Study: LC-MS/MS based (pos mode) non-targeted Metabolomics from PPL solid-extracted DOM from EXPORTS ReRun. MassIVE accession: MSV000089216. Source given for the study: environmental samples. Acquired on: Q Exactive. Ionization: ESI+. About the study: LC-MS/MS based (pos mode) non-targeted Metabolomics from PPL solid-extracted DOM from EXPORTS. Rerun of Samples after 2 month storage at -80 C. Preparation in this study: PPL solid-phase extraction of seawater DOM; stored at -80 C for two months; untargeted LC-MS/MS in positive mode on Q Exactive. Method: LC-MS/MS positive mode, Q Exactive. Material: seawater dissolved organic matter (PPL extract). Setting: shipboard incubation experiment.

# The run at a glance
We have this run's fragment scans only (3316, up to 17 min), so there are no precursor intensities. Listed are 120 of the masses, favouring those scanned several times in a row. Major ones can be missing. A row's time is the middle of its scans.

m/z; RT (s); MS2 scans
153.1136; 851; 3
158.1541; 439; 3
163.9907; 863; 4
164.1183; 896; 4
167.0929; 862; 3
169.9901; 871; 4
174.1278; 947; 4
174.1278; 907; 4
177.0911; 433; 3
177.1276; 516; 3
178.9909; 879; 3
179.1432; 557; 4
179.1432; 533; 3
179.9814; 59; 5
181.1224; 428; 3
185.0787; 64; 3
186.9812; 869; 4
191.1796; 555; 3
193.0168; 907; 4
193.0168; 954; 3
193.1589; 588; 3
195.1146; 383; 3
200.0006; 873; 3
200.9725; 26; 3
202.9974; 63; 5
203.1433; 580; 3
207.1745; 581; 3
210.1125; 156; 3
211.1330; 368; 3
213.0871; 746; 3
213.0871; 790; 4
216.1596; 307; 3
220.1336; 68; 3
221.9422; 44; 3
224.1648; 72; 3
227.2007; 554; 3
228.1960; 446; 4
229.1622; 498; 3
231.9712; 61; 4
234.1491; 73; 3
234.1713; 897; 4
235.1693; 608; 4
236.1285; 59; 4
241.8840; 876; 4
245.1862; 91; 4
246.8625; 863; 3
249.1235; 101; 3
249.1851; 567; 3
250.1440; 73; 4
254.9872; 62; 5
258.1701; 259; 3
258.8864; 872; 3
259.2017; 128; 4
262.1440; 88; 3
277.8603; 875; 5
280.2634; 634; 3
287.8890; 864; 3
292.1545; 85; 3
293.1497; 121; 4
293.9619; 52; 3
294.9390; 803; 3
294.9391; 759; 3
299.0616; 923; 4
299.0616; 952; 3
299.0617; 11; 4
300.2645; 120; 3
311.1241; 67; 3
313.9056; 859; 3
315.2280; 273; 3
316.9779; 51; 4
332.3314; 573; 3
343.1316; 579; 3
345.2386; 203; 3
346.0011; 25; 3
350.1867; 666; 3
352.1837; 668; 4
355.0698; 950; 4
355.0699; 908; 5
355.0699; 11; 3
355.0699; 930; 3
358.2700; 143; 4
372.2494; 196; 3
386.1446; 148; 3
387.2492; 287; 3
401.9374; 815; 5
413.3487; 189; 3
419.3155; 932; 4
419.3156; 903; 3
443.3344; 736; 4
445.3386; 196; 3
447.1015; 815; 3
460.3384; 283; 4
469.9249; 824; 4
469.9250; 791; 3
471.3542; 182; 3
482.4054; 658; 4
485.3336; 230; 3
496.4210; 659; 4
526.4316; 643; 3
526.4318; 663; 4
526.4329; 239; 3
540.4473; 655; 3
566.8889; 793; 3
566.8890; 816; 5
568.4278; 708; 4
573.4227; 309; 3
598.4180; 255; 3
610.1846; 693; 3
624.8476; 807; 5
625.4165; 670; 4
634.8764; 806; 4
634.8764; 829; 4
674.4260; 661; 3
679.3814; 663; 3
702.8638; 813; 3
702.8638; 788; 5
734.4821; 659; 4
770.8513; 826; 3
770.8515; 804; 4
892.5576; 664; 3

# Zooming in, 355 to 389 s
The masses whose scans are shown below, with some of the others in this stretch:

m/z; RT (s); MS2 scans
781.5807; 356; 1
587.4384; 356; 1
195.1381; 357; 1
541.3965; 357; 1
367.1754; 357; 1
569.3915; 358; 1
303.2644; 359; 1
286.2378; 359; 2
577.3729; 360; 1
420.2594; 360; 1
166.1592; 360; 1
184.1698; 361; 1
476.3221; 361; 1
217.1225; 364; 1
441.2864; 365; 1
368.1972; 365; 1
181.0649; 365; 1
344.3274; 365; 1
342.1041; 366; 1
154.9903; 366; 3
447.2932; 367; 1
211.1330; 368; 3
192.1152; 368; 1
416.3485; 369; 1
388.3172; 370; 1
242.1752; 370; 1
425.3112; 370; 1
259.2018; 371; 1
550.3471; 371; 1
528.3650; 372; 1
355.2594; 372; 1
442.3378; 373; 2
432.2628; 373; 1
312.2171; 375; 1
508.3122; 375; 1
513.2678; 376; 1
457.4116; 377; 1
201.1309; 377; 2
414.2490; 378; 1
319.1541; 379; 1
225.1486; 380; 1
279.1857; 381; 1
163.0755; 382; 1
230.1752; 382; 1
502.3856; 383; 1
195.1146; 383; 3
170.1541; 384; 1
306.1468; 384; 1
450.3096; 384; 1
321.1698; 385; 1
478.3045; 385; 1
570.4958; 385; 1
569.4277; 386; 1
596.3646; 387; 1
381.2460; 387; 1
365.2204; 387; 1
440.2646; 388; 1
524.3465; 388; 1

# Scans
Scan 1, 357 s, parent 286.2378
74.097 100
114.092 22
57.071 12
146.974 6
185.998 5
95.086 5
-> Ion C16H32NO3+, likely [M+H]+ of C16H31NO3; structure open.
Annotated peaks:
57.071 C4H9+
74.097 C4H12N+
95.086 C7H11+
114.092 C6H12NO+

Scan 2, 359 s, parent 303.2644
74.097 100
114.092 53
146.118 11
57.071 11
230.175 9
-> Appears at about the same time as scan 1, and together they fit one molecule, C16H31NO3, as [M+H]+ there and [M+NH4]+ here. That would make the ion C16H35N2O3+.
Annotated peaks:
57.071 C4H9+
74.097 C4H12N+
114.092 C6H12NO+
146.118 C7H16NO2+
230.175 C12H24NO3+ (C4H11N lost)

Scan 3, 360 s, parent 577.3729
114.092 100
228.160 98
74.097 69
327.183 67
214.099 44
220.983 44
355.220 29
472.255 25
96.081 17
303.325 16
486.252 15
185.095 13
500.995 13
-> Fragments with one fitting formula: 114.092 C6H12NO+, 96.081 C6H10N+, 74.097 C4H12N+.

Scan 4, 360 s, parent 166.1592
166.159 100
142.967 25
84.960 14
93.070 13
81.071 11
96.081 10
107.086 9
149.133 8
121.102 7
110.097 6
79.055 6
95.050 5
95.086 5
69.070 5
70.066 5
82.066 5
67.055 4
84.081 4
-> Best ion formula, uncertain: C11H20N+. Possibly formed in the source.
Annotated peaks:
67.055 C5H7+ (C6H13N lost)
69.070 C5H9+ (C6H11N lost)
70.066 C4H8N+ (C7H12 lost)
79.055 C6H7+ (C5H13N lost)
81.071 C6H9+ (C5H11N lost)
82.066 C5H8N+ (C6H12 lost)
84.081 C5H10N+ (C6H10 lost)
93.070 C7H9+ (C4H11N lost)
95.086 C7H11+ (C4H9N lost)
96.081 C6H10N+ (C5H10 lost)
107.086 C8H11+ (C3H9N lost)
110.097 C7H12N+ (C4H8 lost)
121.102 C9H13+ (C2H7N lost)
149.133 C11H17+ (NH3 lost)
166.159 C11H20N+ precursor

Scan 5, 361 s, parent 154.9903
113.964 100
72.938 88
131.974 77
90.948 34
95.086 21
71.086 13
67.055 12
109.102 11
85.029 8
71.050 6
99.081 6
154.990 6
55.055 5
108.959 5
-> Reads as inorganic or metal-containing ion.

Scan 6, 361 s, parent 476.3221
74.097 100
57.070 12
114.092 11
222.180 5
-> Fragments with one fitting formula: 114.092 C6H12NO+, 74.097 C4H12N+, 57.070 C4H9+.

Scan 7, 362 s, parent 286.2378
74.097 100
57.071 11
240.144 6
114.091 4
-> Ion C16H32NO3+, likely [M+H]+ of C16H31NO3; structure open.
Annotated peaks:
57.071 C4H9+
74.097 C4H12N+
114.091 C6H12NO+

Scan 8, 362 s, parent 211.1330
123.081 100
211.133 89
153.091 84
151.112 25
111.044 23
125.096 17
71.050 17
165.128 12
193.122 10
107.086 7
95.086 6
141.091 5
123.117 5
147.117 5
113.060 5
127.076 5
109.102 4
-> Composition C12H19O3+; not identified further.
Annotated peaks:
71.050 C4H7O+
95.086 C7H11+
107.086 C8H11+
109.102 C8H13+
111.044 C6H7O2+
113.060 C6H9O2+ (C6H10O lost)
123.081 C8H11O+ (C4H8O2 lost)
123.117 C9H15+ (C3H4O3 lost)
125.096 C8H13O+ (C4H6O2 lost)
127.076 C7H11O2+ (C5H8O lost)
141.091 C8H13O2+ (C4H6O lost)
147.117 C11H15+ (CH2O2 + H2O lost)
151.112 C10H15O+ (C2H4O2 lost)
153.091 C9H13O2+ (C3H6O lost)
165.128 C11H17O+ (CH2O2 lost)
193.122 C12H17O2+ (H2O lost)
211.133 C12H19O3+ precursor

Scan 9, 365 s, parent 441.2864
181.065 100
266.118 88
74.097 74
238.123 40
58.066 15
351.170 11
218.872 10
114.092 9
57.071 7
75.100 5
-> Fragments with one fitting formula: 114.092 C6H12NO+, 74.097 C4H12N+. Ranked ion formulas (unconfirmed): C25H37N4O3+, score 0.44.

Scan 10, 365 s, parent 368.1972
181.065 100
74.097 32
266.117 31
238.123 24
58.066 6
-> Best ion formula, uncertain: C21H26N3O3+.
Annotated peaks:
58.066 C3H8N+
74.097 C4H12N+
181.065 C13H9O+
238.123 C16H16NO+
266.117 C17H16NO2+

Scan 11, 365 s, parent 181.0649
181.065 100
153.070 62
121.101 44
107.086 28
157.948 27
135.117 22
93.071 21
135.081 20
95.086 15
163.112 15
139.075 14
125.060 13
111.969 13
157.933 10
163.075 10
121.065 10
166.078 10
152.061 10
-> Best ion formula, uncertain: C13H9O+.

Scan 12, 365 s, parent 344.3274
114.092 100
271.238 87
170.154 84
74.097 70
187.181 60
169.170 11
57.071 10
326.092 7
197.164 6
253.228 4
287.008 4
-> Ranked ion formulas (unconfirmed): C19H42N3O2+, score 0.84. The first would be C19H41N3O2 as [M+H]+. Assuming C19H42N3O2+: fragment formulas: 271.238 C15H31N2O2+, 187.181 C10H23N2O+, 170.154 C10H20NO+, 169.170 C10H21N2+, 114.092 C6H12NO+, 74.097 C4H12N+, 57.071 C4H9+.

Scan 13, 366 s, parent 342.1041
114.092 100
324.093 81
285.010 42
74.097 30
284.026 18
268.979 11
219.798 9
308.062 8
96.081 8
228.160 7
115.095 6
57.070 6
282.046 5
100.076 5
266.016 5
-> Precursor loses H2O to 324.093. Fragments with one fitting formula: 114.092 C6H12NO+, 96.081 C6H10N+, 74.097 C4H12N+, 57.070 C4H9+.

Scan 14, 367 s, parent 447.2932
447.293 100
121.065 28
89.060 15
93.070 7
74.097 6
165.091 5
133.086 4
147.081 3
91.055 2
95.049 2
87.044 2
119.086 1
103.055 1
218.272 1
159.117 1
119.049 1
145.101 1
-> [M+Na]+ of C21H44O8; a weak lead is CC(O)COCC(C)OCC(C)OCC(C)OCC(C)OCC(C)OCC(C)O or something close to it. This ion alone may not settle the call.
Annotated peaks:
87.044 C4H7O2+
89.060 C4H9O2+
91.055 C7H7+
93.070 C7H9+
95.049 C6H7O+
103.055 C8H7+
119.049 C8H7O+
119.086 C9H11+
121.065 C8H9O+
133.086 C6H13O3+
145.101 C11H13+
147.081 C10H11O+
159.117 C12H15+
165.091 C10H13O2+
447.293 C21H44NaO8+ precursor

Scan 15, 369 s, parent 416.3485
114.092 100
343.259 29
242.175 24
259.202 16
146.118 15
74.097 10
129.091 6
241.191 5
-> Ranked ion formulas (unconfirmed): C22H46N3O4+, score 0.60. The first would be C22H45N3O4 as [M+H]+. Assuming C22H46N3O4+: peaks explained: 343.259 C18H35N2O4+, 259.202 C13H27N2O3+, 242.175 C13H24NO3+, 241.191 C13H25N2O2+, 146.118 C7H16NO2+, 129.091 C7H13O2+, 114.092 C6H12NO+, 74.097 C4H12N+.

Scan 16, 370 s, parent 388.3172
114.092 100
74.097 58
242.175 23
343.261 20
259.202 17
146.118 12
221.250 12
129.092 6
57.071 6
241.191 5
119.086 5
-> Precursor loses C2H7N to 343.261. Fragments with one fitting formula: 146.118 C7H16NO2+, 129.092 C7H13O2+, 114.092 C6H12NO+, 74.097 C4H12N+. Ranked ion formulas (unconfirmed): C20H42N3O4+, score 0.20.

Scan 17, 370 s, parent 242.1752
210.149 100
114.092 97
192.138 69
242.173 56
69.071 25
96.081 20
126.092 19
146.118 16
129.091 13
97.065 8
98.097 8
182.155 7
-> Precursor loses CH4O to 210.149. Ranked ion formulas (unconfirmed): C13H24NO3+, score 0.86. The first would be C13H23NO3 as [M+H]+. Assuming C13H24NO3+: fragments: 210.149 C12H20NO2+, 192.138 C12H18NO+, 182.155 C11H20NO+, 146.118 C7H16NO2+, 129.091 C7H13O2+, 126.092 C7H12NO+, 114.092 C6H12NO+, 98.097 C6H12N+, 97.065 C6H9O+, 96.081 C6H10N+, 69.071 C5H9+.

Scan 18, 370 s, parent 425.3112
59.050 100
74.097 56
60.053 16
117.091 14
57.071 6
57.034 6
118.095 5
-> Comes out with scan 14, and the two masses fit one molecule, C21H44O8, as [M+Na]+ there and [M+H]+ here. Going by this scan only: C21H44O8, seen as [M+H]+; assigned to PPG (7), CC(O)COC(C)COC(C)COC(C)COC(C)COC(C)COC(C)CO. Likely class: Organooxygen compounds. This scan alone may not settle the call.
Structure candidates for C21H44O8 [M+H]+, most likely first:
PPG (7), CC(O)COC(C)COC(C)COC(C)COC(C)COC(C)COC(C)CO 92%
other 8%
Annotated peaks:
57.034 C3H5O+
57.071 C4H9+
59.050 C3H7O+
117.091 C6H13O2+

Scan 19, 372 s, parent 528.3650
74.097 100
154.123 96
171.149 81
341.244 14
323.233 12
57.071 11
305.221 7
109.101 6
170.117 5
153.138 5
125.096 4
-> Fragments with one fitting formula: 171.149 C9H19N2O+, 154.123 C9H16NO+, 109.101 C8H13+, 74.097 C4H12N+, 57.071 C4H9+. Ranked ion formulas (unconfirmed): C27H50N3O7+, score 0.29.

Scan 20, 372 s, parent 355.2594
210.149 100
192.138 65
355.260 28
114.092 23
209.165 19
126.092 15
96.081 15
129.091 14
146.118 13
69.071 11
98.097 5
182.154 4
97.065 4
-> Ion C19H35N2O4+, likely [M+H]+ of C19H34N2O4; structure open.
Structure candidates for C19H34N2O4 [M+H]+, most likely first:
COC(=O)CCCCCNC(=O)CCCCCN1CCCCCC1=O (in silico) 10%
other 90%
Annotated peaks:
69.071 C5H9+
96.081 C6H10N+
97.065 C6H9O+
98.097 C6H12N+
114.092 C6H12NO+
126.092 C7H12NO+
129.091 C7H13O2+
146.118 C7H16NO2+
182.154 C11H20NO+
192.138 C12H18NO+
209.165 C12H21N2O+
210.149 C12H20NO2+
355.260 C19H35N2O4+ precursor

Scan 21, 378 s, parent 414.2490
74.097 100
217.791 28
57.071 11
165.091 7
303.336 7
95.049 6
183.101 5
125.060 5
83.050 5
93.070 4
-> Composition C21H36NO7+; not identified further. This scan alone may not settle the call.
Annotated peaks:
57.071 C4H9+
74.097 C4H12N+
83.050 C5H7O+
93.070 C7H9+
95.049 C6H7O+
125.060 C7H9O2+
165.091 C10H13O2+

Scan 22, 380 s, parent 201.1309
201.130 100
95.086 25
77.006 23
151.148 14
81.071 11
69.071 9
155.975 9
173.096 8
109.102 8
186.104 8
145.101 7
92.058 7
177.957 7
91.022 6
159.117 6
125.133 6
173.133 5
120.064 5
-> Composition C11H21OS+; not identified further.
Annotated peaks:
69.071 C5H9+
77.006 C2H5OS+
81.071 C6H9+
91.022 C3H7OS+
95.086 C7H11+
109.102 C8H13+ (C3H8OS lost)
125.133 C9H17+ (C2H4OS lost)
151.148 C11H19+ (H2OS lost)
201.130 C11H21OS+ precursor

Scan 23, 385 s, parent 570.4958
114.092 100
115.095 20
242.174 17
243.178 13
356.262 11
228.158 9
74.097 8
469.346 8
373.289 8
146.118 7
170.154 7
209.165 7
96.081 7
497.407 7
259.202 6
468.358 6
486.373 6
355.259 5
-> Fragments with one fitting formula: 170.154 C10H20NO+, 146.118 C7H16NO2+, 114.092 C6H12NO+, 96.081 C6H10N+, 74.097 C4H12N+.

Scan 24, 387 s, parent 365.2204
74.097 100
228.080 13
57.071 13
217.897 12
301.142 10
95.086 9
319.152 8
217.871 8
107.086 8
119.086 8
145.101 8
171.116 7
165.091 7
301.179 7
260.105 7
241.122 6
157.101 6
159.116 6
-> Fragments with one fitting formula: 157.101 C12H13+, 145.101 C11H13+, 119.086 C9H11+, 107.086 C8H11+, 95.086 C7H11+, 74.097 C4H12N+, 57.071 C4H9+.

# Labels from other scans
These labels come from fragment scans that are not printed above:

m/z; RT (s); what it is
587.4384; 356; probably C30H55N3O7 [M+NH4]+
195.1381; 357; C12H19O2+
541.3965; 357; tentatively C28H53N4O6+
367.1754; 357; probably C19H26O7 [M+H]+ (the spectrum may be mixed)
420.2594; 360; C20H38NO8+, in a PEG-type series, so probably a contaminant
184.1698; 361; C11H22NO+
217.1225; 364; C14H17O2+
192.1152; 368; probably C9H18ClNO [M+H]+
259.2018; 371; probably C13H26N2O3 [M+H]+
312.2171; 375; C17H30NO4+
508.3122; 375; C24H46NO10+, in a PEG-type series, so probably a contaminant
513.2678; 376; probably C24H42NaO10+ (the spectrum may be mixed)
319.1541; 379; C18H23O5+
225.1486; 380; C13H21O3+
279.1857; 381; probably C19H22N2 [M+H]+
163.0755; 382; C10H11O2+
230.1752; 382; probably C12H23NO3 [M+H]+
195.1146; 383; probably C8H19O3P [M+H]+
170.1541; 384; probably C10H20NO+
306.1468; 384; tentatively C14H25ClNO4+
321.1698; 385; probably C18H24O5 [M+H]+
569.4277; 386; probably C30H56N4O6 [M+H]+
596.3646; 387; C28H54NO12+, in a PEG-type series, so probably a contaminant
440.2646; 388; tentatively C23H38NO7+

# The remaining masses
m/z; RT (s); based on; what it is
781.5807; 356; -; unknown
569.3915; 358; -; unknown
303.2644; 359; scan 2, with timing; probably [M+NH4]+ of the molecule that gives 286.2378 (C16H31NO3)
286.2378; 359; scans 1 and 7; probably C16H31NO3 [M+H]+
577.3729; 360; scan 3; unknown
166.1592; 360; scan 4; tentatively C11H20N+
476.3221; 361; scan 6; unknown
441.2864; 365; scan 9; unknown
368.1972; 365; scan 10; tentatively C21H26N3O3+
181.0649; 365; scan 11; tentatively C13H9O+
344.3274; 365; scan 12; unknown
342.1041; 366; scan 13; unknown
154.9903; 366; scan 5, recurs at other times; probably an inorganic or metal-containing ion (perhaps background, or a peak's tail)
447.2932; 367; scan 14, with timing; tentatively CC(O)COCC(C)OCC(C)OCC(C)OCC(C)OCC(C)OCC(C)O or an isomer, C21H44O8 [M+Na]+, usually a lab contaminant, though it may just be [M+Na]+ of the molecule that gives 425.3112 (likely PPG (7)), usually a lab contaminant
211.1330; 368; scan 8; C12H19O3+
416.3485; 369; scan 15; unknown
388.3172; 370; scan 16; unknown
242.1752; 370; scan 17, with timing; probably [M+H-NH3]+ of the molecule that gives 259.2018 (C13H26N2O3)
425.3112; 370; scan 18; likely PPG (7), C21H44O8 [M+H]+, usually a lab contaminant
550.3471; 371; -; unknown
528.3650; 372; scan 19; unknown
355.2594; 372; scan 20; probably C19H34N2O4 [M+H]+
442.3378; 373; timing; probably [M+NH4]+ of the molecule that gives 425.3112 (likely PPG (7)), usually a lab contaminant
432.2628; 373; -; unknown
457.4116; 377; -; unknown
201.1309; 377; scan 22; C11H21OS+
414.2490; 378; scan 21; probably C21H36NO7+
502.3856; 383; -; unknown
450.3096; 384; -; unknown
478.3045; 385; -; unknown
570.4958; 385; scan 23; unknown
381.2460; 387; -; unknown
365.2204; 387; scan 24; unknown
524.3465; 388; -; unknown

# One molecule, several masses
- At 359 s, 2 masses probably come from one molecule, C16H31NO3: 286.2378 [M+H]+ and 303.2644 [M+NH4]+.
- At 370 s, 2 masses probably come from one molecule, likely PPG (7) (C21H44O8), usually a lab contaminant: 425.3112 [M+H]+ and 442.3378 [M+NH4]+.
- At 371 s, 2 masses probably come from one molecule, C13H26N2O3: 259.2018 [M+H]+ and 242.1752 [M+H-NH3]+.